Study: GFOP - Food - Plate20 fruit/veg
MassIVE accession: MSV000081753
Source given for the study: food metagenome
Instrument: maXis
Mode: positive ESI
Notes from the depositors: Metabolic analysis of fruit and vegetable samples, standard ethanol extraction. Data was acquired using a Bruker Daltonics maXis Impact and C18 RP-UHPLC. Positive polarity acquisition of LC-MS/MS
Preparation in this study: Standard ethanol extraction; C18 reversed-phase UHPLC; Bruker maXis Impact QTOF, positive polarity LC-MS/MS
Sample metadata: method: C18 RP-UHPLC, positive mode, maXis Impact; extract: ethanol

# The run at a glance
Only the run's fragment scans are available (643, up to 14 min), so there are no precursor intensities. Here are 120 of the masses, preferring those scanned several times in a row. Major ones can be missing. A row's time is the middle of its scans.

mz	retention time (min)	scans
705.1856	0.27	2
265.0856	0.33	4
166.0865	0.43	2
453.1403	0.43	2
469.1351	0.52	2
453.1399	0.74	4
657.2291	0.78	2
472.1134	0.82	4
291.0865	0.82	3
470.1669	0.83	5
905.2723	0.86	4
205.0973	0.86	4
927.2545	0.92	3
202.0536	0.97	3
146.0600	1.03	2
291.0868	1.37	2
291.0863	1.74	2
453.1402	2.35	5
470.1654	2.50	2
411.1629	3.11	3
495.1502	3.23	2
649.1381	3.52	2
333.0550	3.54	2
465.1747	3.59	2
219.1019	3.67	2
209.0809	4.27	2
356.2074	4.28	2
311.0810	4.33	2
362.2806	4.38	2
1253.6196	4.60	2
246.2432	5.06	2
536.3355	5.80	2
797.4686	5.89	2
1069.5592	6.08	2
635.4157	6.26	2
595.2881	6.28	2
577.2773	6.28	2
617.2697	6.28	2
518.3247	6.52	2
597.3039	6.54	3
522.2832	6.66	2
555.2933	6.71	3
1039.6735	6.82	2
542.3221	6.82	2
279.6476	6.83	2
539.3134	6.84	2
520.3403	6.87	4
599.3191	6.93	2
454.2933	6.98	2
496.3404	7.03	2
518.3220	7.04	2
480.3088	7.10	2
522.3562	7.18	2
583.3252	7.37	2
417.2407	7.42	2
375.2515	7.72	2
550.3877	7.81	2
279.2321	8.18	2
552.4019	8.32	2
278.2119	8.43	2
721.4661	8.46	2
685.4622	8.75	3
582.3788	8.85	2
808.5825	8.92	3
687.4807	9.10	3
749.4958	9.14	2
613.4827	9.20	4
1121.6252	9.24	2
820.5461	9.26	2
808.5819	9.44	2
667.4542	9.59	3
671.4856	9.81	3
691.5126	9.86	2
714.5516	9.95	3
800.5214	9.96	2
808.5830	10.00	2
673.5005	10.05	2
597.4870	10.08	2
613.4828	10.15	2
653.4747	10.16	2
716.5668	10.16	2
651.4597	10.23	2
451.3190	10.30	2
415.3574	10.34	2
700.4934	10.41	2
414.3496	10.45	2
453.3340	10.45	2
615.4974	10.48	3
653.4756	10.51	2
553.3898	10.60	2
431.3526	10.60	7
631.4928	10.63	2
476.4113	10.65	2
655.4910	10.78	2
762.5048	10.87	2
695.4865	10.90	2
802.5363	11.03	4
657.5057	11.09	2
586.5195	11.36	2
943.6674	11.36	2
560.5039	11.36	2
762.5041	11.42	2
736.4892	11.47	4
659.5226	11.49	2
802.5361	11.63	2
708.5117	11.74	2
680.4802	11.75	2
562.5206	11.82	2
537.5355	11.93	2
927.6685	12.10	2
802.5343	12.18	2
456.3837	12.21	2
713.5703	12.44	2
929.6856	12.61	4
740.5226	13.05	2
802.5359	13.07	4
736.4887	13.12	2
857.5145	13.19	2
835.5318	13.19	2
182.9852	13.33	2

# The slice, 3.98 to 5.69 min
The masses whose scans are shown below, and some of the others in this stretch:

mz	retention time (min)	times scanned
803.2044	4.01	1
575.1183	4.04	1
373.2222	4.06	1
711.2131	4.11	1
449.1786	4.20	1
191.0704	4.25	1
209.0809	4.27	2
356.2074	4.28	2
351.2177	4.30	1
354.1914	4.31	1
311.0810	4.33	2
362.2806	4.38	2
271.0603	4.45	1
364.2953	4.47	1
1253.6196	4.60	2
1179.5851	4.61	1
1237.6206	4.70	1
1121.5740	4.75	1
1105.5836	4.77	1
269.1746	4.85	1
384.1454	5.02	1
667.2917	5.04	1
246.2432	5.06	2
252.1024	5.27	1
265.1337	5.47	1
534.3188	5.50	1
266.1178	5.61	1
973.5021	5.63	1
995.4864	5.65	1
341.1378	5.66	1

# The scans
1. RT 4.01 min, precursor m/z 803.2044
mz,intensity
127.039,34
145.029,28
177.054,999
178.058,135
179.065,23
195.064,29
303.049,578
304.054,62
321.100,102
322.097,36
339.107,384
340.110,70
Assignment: Composition C37H39O20+; not identified further.
Peaks: 177.054 C10H9O3+ | 303.049 C15H11O7+ | 339.107 C16H19O8+

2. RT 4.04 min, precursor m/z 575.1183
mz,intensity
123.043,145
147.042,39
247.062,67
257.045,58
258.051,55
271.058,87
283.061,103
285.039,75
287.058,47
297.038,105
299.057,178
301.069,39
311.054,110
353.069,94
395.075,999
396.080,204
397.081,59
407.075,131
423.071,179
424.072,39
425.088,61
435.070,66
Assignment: C30H22O12, [M+H]+: O=C1Oc2cc(O)c3c(c2C12c1c(O)cc(O)cc1OC2c1ccc(O)c(O)c1)OC(c1ccc(O)c(O)c1)C(O)C3 or an isomer (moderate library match).
Peaks: 123.043 C7H7O2+ | 257.045 C14H9O5+ | 283.061 C16H11O5+ | 285.039 C15H9O6+ | 311.054 C17H11O6+ | 395.075 C21H15O8+ | 407.075 C22H15O8+ | 423.071 C22H15O9+ | 435.070 C23H15O9+

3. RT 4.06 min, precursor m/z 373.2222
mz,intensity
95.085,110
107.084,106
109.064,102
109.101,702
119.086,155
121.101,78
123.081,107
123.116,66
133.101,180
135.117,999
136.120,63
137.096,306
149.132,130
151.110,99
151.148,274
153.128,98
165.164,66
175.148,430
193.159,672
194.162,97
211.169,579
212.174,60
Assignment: Likely formula C19H32O7 ([M+H]+, ion C19H33O7+). Likely class: Fatty Acyls.
Structure candidates for C19H32O7 [M+H]+, most likely first: CC1=CC(=O)CC(C)(C)C1CCC(C)OC1OC(CO)C(O)C(O)C1O 0.12 | other 0.88
Peaks: 95.085 C7H11+ | 109.064 C7H9O+ | 109.101 C8H13+ | 119.086 C9H11+ | 121.101 C9H13+ | 123.081 C8H11O+ | 133.101 C10H13+ | 135.117 C10H15+ | 137.096 C9H13O+ | 149.132 C11H17+ | 151.148 C11H19+ | 153.128 C10H17O+ | 165.164 C12H21+ | 175.148 C13H19+ | 193.159 C13H21O+ | 211.169 C13H23O2+

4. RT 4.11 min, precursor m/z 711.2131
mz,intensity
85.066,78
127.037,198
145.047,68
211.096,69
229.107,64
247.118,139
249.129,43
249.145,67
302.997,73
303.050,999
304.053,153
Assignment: Composition C32H39O18+; not identified further. Likely class: Flavonoids.
Peaks: 211.096 C11H15O4+ | 229.107 C11H17O5+ | 247.118 C11H19O6+ | 302.997 C10H7O11+ | 303.050 C15H11O7+

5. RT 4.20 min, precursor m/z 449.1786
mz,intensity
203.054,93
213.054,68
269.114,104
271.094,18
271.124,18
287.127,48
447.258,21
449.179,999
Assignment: Likely formula C21H30O9 ([M+Na]+, ion C21H30NaO9+).
Peaks: 203.054 C8H11O6+ | 269.114 C15H18NaO3+ | 271.094 C14H16NaO4+ | 287.127 C17H19O4+ | 449.179 precursor

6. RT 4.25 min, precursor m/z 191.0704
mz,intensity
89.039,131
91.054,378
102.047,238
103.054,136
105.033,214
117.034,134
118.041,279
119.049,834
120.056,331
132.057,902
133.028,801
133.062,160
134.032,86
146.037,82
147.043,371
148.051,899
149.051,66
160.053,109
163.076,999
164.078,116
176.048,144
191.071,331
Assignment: Composition C11H11O3+; not identified further.
Peaks: 89.039 C7H5+ | 91.054 C7H7+ | 102.047 C8H6+• | 103.054 C8H7+ (loss of C3H4O3) | 105.033 C7H5O+ (loss of C4H6O2) | 117.034 C8H5O+ (loss of C3H6O2) | 118.041 C8H6O+• | 119.049 C8H7O+ (loss of C3H4O2) | 120.056 C8H8O+• | 132.057 C9H8O+• | 133.028 C8H5O2+ (loss of C3H6O) | 147.043 C9H7O2+ (loss of C2H4O) | 148.051 C9H8O2+• | 160.053 C10H8O2+• | 163.076 C10H11O2+ (loss of CO) | 191.071 precursor

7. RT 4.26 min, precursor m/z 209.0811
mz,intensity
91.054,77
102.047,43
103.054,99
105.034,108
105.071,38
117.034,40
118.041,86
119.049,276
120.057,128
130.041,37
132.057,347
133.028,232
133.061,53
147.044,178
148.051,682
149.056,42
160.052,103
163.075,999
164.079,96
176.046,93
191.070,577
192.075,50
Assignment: Putatively 3,4-Dimethoxycinnamic acid (C11H12O4, [M+H]+): COc1ccc(C=CC(=O)O)cc1OC Stereochemistry is not determined.
Peaks: 91.054 C7H7+ benzyl/tropylium | 103.054 C8H7+ | 105.034 C7H5O+ | 117.034 C8H5O+ (loss of C3H8O3) | 119.049 C8H7O+ (loss of C3H6O3) | 120.057 C8H8O+• | 132.057 C9H8O+• | 133.028 C8H5O2+ (loss of C3H8O2) | 147.044 C9H7O2+ coumaroyl acylium | 148.051 C9H8O2+• | 160.052 C10H8O2+• | 163.075 C10H11O2+ (loss of CH2O2) | 191.070 C11H11O3+ (loss of H2O)

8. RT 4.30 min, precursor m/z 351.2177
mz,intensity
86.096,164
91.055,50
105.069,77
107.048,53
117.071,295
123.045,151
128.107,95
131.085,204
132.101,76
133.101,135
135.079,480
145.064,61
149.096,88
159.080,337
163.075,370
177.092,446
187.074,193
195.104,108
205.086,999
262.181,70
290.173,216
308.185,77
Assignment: By mass alone: 149.096 C10H13O+, 133.101 C10H13+, 128.107 C7H14NO+, 105.069 C8H9+, 86.096 C5H12N+. Possible markers: 86.096 (leucine or isoleucine immonium).

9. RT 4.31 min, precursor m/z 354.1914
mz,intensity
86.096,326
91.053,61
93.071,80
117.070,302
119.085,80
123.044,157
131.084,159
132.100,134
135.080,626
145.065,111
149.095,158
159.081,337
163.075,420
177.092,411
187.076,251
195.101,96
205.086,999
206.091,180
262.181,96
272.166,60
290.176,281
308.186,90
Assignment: Likely formula C18H27NO6 ([M+H]+, ion C18H28NO6+).
Peaks: 86.096 C5H12N+ | 117.070 C9H9+ | 119.085 C9H11+ | 123.044 C7H7O2+ | 135.080 C9H11O+ | 145.065 C10H9O+ | 149.095 C10H13O+ | 159.081 C11H11O+ | 163.075 C10H11O2+ | 177.092 C11H13O2+ | 187.076 C12H11O2+ | 195.101 C11H15O3+ | 205.086 C12H13O3+ | 262.181 C16H24NO2+ (loss of C2H4O4) | 290.176 C17H24NO3+ (loss of CH2O2 + H2O) | 308.186 C17H26NO4+ (loss of CH2O2)

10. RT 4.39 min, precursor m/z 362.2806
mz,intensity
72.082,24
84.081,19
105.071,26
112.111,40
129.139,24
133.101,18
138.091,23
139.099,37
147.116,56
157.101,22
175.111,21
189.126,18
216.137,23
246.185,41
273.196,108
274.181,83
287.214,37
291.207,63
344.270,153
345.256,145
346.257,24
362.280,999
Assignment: Best ion formula, uncertain: C21H36N3O2+.
Peaks: 84.081 C5H10N+ | 105.071 C8H9+ | 129.139 C7H17N2+ | 133.101 C10H13+ | 138.091 C8H12NO+ | 157.101 C12H13+ | 175.111 C10H13N3+• | 189.126 C11H15N3+• | 216.137 C14H18NO+ | 246.185 C16H24NO+ | 273.196 C17H25N2O+ (loss of C4H11NO) | 274.181 C17H24NO2+ (loss of C4H12N2) | 291.207 C17H27N2O2+ (loss of C4H9N) | 344.270 C21H34N3O+ (loss of H2O) | 362.280 precursor

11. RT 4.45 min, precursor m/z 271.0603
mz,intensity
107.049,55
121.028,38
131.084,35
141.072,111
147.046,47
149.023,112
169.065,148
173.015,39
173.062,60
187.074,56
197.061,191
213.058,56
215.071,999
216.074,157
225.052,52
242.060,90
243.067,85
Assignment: [M+H-H2O]+ of C15H12O6; a weak lead is Eriodictyol, O=C1CC(c2ccc(O)c(O)c2)Oc2cc(O)cc(O)c21 or something close to it. This ion alone may not settle the call.
Peaks: 107.049 C7H7O+ | 149.023 C8H5O3+ | 169.065 C12H9O+ | 215.071 C13H11O3+ (loss of C2O2)

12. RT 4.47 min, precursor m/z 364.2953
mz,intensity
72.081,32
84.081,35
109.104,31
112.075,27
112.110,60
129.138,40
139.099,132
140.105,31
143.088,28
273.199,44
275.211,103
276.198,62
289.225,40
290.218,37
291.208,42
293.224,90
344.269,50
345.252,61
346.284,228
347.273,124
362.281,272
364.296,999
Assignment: Mass differences fit H2O to 346.284. By mass alone: 84.081 C5H10N+, 72.081 C4H10N+.

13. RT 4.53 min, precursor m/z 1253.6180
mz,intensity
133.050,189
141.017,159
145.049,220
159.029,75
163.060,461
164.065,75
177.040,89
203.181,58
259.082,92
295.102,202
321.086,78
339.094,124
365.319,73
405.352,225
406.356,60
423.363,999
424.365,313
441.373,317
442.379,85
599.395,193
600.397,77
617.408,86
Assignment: [M+H]+ of C59H96O28; a weak lead is CC1(C)CC(OC2OCC(O)C(O)C2OC2OC(CO)C(O)C(O)C2O)C2(C)CCC3(C)C(=CCC4C5(C)CCC(OC6OC(C(=O)O)C(O)C(O)C6OC6OC(CO)C(O)C(O)C6OC6OC(CO)C(O)C(O)C6O)C(C)(CO)C5CCC43C)C2C1 or something close to it.
Peaks: 133.050 C5H9O4+ | 145.049 C6H9O4+ | 159.029 C6H7O5+ | 163.060 C6H11O5+ | 177.040 C6H9O6+ | 259.082 C11H15O7+ | 295.102 C11H19O9+ | 365.319 C27H41+ | 405.352 C30H45+ | 423.363 C30H47O+ | 441.373 C30H49O2+

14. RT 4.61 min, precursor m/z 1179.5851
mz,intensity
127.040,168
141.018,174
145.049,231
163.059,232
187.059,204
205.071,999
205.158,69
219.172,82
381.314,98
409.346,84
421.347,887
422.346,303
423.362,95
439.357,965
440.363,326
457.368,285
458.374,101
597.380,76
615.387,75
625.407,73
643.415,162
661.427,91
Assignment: Likely formula C56H90O26 ([M+H]+, ion C56H91O26+).
Peaks: 141.018 C6H5O4+ | 145.049 C6H9O4+ | 163.059 C6H11O5+ | 187.059 C8H11O5+ | 205.071 C8H13O6+ | 205.158 C14H21O+ | 381.314 C27H41O+ | 409.346 C29H45O+ | 421.347 C30H45O+ | 423.362 C30H47O+ | 439.357 C30H47O2+ | 457.368 C30H49O3+

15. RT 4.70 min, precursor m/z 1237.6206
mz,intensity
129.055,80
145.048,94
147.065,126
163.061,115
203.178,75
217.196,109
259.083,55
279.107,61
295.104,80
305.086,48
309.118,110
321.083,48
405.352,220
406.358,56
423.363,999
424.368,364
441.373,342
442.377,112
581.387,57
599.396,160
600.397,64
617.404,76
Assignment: Likely formula C59H96O27 ([M+H]+, ion C59H97O27+).
Structure candidates for C59H96O27 [M+H]+, most likely first: CC1OC(OC2C(OC3C(C(=O)O)OC(OC4CCC5(C)C(CCC6(C)C5CCC57OCC8(CCC(C)(C)CC85)C(O)CC67C)C4(C)C)C(OC4OC(CO)C(OC5OC(CO)C(O)C5O)C(O)C4O)C3O)OC(CO)C(O)C2O)C(O)C(O)C1O 0.07 | CC1OC(OC2C(OC3C(O)C(C(=O)O)OC(OC4CCC5(C)C(CCC6(C)C5CCC57OCC8(CCC(C)(C)CC85)C(O)CC67C)C4(C)C)C3OC3OC(CO)C(OC4OCC(O)C(O)C4O)C(O)C3O)OC(CO)C(O)C2O)C(O)C(O)C1O 0.06 | CC1OC(OC2C(OC3C(OC4CCC5(C)C(CCC6(C)C5CC=C5C7CC(C)(C)CC(OC8OCC(O)C(O)C8OC8OC(CO)C(O)C(O)C8O)C7(C)CCC56C)C4(C)CO)OC(C(=O)O)C(O)C3O)OC(CO)C(O)C2O)C(O)C(O)C1O 0.04 | other 0.83
Peaks: 129.055 C6H9O3+ | 147.065 C6H11O4+ | 163.061 C6H11O5+ | 217.196 C16H25+ | 279.107 C11H19O8+ | 305.086 C12H17O9+ | 309.118 C12H21O9+ | 405.352 C30H45+ | 423.363 C30H47O+ | 441.373 C30H49O2+

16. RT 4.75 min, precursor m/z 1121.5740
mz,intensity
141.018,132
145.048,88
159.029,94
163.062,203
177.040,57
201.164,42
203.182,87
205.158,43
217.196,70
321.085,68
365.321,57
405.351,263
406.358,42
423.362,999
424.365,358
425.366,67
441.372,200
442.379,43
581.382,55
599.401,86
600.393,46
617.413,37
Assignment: [M+H]+ of C54H88O24; a weak lead is Camellioside D, CC1(C)CCC2(CO)C(O)CC3(C)C(=CCC4C5(C)CCC(OC6OC(C(=O)O)C(O)C(OC7OC(CO)C(O)C(O)C7OC7OC(CO)C(O)C(O)C7O)C6OC6OC(CO)C(O)C(O)C6O)C(C)(C)C5CCC43C)C2C1 or something close to it.
Structure candidates for C54H88O24 [M+H]+, most likely first: Camellioside D, CC1(C)CCC2(CO)C(O)CC3(C)C(=CCC4C5(C)CCC(OC6OC(C(=O)O)C(O)C(OC7OC(CO)C(O)C(O)C7OC7OC(CO)C(O)C(O)C7O)C6OC6OC(CO)C(O)C(O)C6O)C(C)(C)C5CCC43C)C2C1 0.07 | CC1(C)CC(OC2OC(CO)C(O)C(O)C2O)C2(C)CCC3(C)C(=CCC4C5(C)CCC(OC6OC(C(=O)O)C(O)C(O)C6OC6OC(CO)C(O)C(O)C6OC6OC(CO)C(O)C(O)C6O)C(C)(CO)C5CCC43C)C2C1 (in silico) 0.03 | other 0.90
Peaks: 141.018 C6H5O4+ | 159.029 C6H7O5+ | 177.040 C6H9O6+ | 201.164 C15H21+ | 205.158 C14H21O+ | 217.196 C16H25+ | 365.321 C27H41+ | 405.351 C30H45+ | 423.362 C30H47O+ | 441.372 C30H49O2+

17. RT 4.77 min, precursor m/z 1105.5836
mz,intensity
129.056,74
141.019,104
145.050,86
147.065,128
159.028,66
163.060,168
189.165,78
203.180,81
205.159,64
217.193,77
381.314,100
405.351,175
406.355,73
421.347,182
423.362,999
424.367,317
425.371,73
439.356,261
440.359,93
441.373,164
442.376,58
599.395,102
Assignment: Likely formula C54H88O23 ([M+H]+, ion C54H89O23+). Likely class: Prenol lipids.
Structure candidates for C54H88O23 [M+H]+, most likely first: Primulic acid, CC1OC(OC2C(OC3CCC4(C)C(CCC5(C)C4CC=C4C6CC(C)(C)CCC6(CO)C(O)CC45C)C3(C)C)OC(C(=O)O)C(OC3OC(COC4OC(CO)C(O)C(O)C4O)C(O)C(O)C3O)C2O)C(O)C(O)C1O 0.09 | CC1OC(OC2C(OC3OC(CO)C(O)C(O)C3OC3OC(CO)C(O)C(O)C3O)OC(C(=O)OC3CCC4(C)C(CCC5(C)C4CC=C4C6CC(C)(C)CCC6(CO)C(O)CC45C)C3(C)C)C(O)C2O)C(O)C(O)C1O 0.07 | CC1OC(OC2C(OC3C(OC4C(OC5CCC6(C)C(CCC7(C)C6CC=C6C8CC(C)(C)CC(O)C8(C)CCC67C)C5(C)CO)OC(C(=O)O)C(O)C4O)OC(CO)C(O)C3O)OC(CO)C(O)C2O)C(O)C(O)C1O 0.05 | Comploside II, CC1OC(OC2C(OC3C(OC4CCC5(C)C(CCC6(C)C5CC=C5C7CC(C)(C)CC(OC8OC(CO)C(O)C(O)C8O)C7(C)CCC56C)C4(C)CO)OC(C(=O)O)C(O)C3O)OC(CO)C(O)C2O)C(O)C(O)C1O 0.05 | other 0.74
Peaks: 129.056 C6H9O3+ | 145.050 C6H9O4+ | 147.065 C6H11O4+ | 159.028 C6H7O5+ | 163.060 C6H11O5+ | 189.165 C14H21+ | 203.180 C15H23+ | 205.159 C14H21O+ | 381.314 C27H41O+ | 405.351 C30H45+ | 421.347 C30H45O+ | 423.362 C30H47O+ | 439.356 C30H47O2+ | 441.373 C30H49O2+

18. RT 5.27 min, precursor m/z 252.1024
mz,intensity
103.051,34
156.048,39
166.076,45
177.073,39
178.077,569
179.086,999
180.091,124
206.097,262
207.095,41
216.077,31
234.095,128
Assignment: Likely formula C16H13NO2 ([M+H]+, ion C16H14NO2+).
Peaks: 178.077 C14H10+• | 179.086 C14H11+ (loss of C2H3NO2) | 206.097 C15H12N+ (loss of CH2O2)

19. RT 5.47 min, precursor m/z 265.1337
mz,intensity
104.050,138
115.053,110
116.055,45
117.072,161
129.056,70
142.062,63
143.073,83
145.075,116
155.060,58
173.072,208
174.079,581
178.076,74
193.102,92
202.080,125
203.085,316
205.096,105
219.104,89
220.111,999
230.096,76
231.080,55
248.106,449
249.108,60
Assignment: Likely formula C17H16N2O ([M+H]+, ion C17H17N2O+).
Peaks: 104.050 C7H6N+ | 145.075 C9H9N2+ | 155.060 C10H7N2+ | 173.072 C10H9N2O+ (loss of C7H8) | 174.079 C10H10N2O+• | 193.102 C15H13+ (loss of C2H4N2O) | 203.085 C16H11+ (loss of CH6N2O) | 220.111 C16H14N+ (loss of CH3NO) | 230.096 C17H12N+ (loss of H2O + NH3) | 248.106 C17H14NO+ (loss of NH3)

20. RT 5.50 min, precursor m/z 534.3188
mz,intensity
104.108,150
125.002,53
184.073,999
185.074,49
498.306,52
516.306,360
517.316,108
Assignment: A weak lead: LPC 18:3;O, C26H48NO8P, [M+H]+.
Peaks: 184.073 C5H15NO4P+ | 517.316 C26H48NO7P+•

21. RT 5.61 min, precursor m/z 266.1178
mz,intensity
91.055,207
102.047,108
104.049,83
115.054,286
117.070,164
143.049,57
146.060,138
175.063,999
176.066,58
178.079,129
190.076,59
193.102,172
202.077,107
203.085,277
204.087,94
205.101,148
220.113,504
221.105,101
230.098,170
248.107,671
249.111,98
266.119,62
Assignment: Likely formula C17H15NO2 ([M+H]+, ion C17H16NO2+).
Peaks: 91.055 C7H7+ | 102.047 C8H6+• | 104.049 C7H6N+ | 115.054 C9H7+ | 117.070 C9H9+ | 143.049 C10H7O+ | 146.060 C9H8NO+ | 175.063 C10H9NO2+• | 193.102 C15H13+ (loss of C2H3NO2) | 202.077 C16H10+• | 203.085 C16H11+ (loss of CH5NO2) | 205.101 C16H13+ (loss of CH3NO2) | 220.113 C16H14N+ (loss of CH2O2) | 248.107 C17H14NO+ (loss of H2O) | 266.119 precursor

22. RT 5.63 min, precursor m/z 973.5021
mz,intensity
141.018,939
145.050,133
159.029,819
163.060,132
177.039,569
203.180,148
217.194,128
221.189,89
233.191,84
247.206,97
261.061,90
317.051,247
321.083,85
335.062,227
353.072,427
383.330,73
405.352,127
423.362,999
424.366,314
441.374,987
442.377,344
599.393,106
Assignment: Likely formula C48H76O20 ([M+H]+, ion C48H77O20+).
Peaks: 141.018 C6H5O4+ | 145.050 C6H9O4+ | 159.029 C6H7O5+ | 163.060 C6H11O5+ | 177.039 C6H9O6+ | 203.180 C15H23+ | 217.194 C16H25+ | 221.189 C15H25O+ | 233.191 C16H25O+ | 247.206 C17H27O+ | 261.061 C10H13O8+ | 317.051 C12H13O10+ | 353.072 C12H17O12+ | 383.330 C27H43O+ | 405.352 C30H45+ | 423.362 C30H47O+ | 441.374 C30H49O2+ | 599.393 C36H55O7+

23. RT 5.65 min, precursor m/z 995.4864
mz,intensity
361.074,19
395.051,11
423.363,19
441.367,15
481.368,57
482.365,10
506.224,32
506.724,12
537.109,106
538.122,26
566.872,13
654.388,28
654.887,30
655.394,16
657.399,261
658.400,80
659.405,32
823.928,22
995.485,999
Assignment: Elutes with scan 22, and together they fit one molecule, C48H76O20, as [M+H]+ there and [M+Na]+ here. The ion is then C48H76NaO20+.
Peaks: 361.074 C12H18NaO11+ | 423.363 C30H47O+ | 481.368 C32H49O3+ | 506.224 C37H30O2+• | 995.485 precursor

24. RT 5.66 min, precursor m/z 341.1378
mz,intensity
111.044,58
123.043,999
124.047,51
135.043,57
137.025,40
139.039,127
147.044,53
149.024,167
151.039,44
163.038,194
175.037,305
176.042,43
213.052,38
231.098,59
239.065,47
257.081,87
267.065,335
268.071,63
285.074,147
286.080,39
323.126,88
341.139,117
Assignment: [M+H]+ of C20H20O5; a weak lead is 5-Deoxykievitone, CC(C)=CCc1c(O)ccc2c1OCC(c1ccc(O)cc1O)C2=O or something close to it.
Structure candidates for C20H20O5 [M+H]+, most likely first: 5-Deoxykievitone, CC(C)=CCc1c(O)ccc2c1OCC(c1ccc(O)cc1O)C2=O 0.24 | CC(C)=CCc1c(O)ccc2c1OC(=O)C(c1ccc(O)cc1O)C2 0.05 | 2'-hydroxyneobavaisoflavanone, CC(C)=CCc1c(O)ccc(C2COc3cc(O)ccc3C2=O)c1O 0.04 | CC(C)=CCc1cc2c(cc1O)OCC(c1ccc(O)cc1O)C2=O 0.03 | other 0.64
Peaks: 111.044 C6H7O2+ | 123.043 C7H7O2+ | 135.043 C8H7O2+ | 139.039 C7H7O3+ | 147.044 C9H7O2+ | 149.024 C8H5O3+ | 151.039 C8H7O3+ | 163.038 C9H7O3+ | 257.081 C15H13O4+ (loss of C5H8O) | 267.065 C16H11O4+ (loss of C4H10O) | 341.139 precursor

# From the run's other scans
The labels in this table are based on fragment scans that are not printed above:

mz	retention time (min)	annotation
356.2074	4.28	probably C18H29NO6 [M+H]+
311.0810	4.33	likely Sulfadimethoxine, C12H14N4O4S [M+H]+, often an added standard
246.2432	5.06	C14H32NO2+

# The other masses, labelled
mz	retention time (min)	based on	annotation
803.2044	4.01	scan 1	C37H39O20+
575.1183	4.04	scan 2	tentatively O=C1Oc2cc(O)c3c(c2C12c1c(O)cc(O)cc1OC2c1ccc(O)c(O)c1)OC(c1ccc(O)c(O)c1)C(O)C3 or an isomer, C30H22O12 [M+H]+
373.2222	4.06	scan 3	probably C19H32O7 [M+H]+
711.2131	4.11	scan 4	C32H39O18+
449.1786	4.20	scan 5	probably C21H30O9 [M+Na]+
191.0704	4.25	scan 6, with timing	probably [M+H-H2O]+ of the molecule that gives 209.0809 (putatively 3,4-Dimethoxycinnamic acid)
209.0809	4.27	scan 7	putatively 3,4-Dimethoxycinnamic acid, C11H12O4 [M+H]+
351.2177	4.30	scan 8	not assigned
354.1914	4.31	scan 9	probably C18H27NO6 [M+H]+
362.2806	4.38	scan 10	tentatively C21H36N3O2+
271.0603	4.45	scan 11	tentatively Eriodictyol or an isomer, C15H12O6 [M+H-H2O]+
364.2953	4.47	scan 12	not assigned
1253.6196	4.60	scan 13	tentatively CC1(C)CC(OC2OCC(O)C(O)C2OC2OC(CO)C(O)C(O)C2O)C2(C)CCC3(C)C(=CCC4C5(C)CCC(OC6OC(C(=O)O)C(O)C(O)C6OC6OC(CO)C(O)C(O)C6OC6OC(CO)C(O)C(O)C6O)C(C)(CO)C5CCC43C)C2C1 or an isomer, C59H96O28 [M+H]+
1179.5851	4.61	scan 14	probably C56H90O26 [M+H]+
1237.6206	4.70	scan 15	probably C59H96O27 [M+H]+
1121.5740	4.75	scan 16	tentatively Camellioside D or an isomer, C54H88O24 [M+H]+
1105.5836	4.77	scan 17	probably C54H88O23 [M+H]+
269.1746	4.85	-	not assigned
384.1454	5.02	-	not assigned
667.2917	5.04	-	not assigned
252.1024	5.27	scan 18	probably C16H13NO2 [M+H]+
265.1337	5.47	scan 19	probably C17H16N2O [M+H]+
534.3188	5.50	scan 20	tentatively LPC 18:3;O, C26H48NO8P [M+H]+
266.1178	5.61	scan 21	probably C17H15NO2 [M+H]+
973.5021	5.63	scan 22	probably C48H76O20 [M+H]+
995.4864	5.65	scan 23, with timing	probably [M+Na]+ of the molecule that gives 973.5021 (C48H76O20)
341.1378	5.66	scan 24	tentatively 5-Deoxykievitone or an isomer, C20H20O5 [M+H]+

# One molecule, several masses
- At 4.27 min, 2 masses probably come from one molecule, putatively 3,4-Dimethoxycinnamic acid (C11H12O4): 209.0809 [M+H]+ and 191.0704 [M+H-H2O]+.
- At 5.63 min, 2 masses probably come from one molecule, C48H76O20: 973.5021 [M+H]+ and 995.4864 [M+Na]+.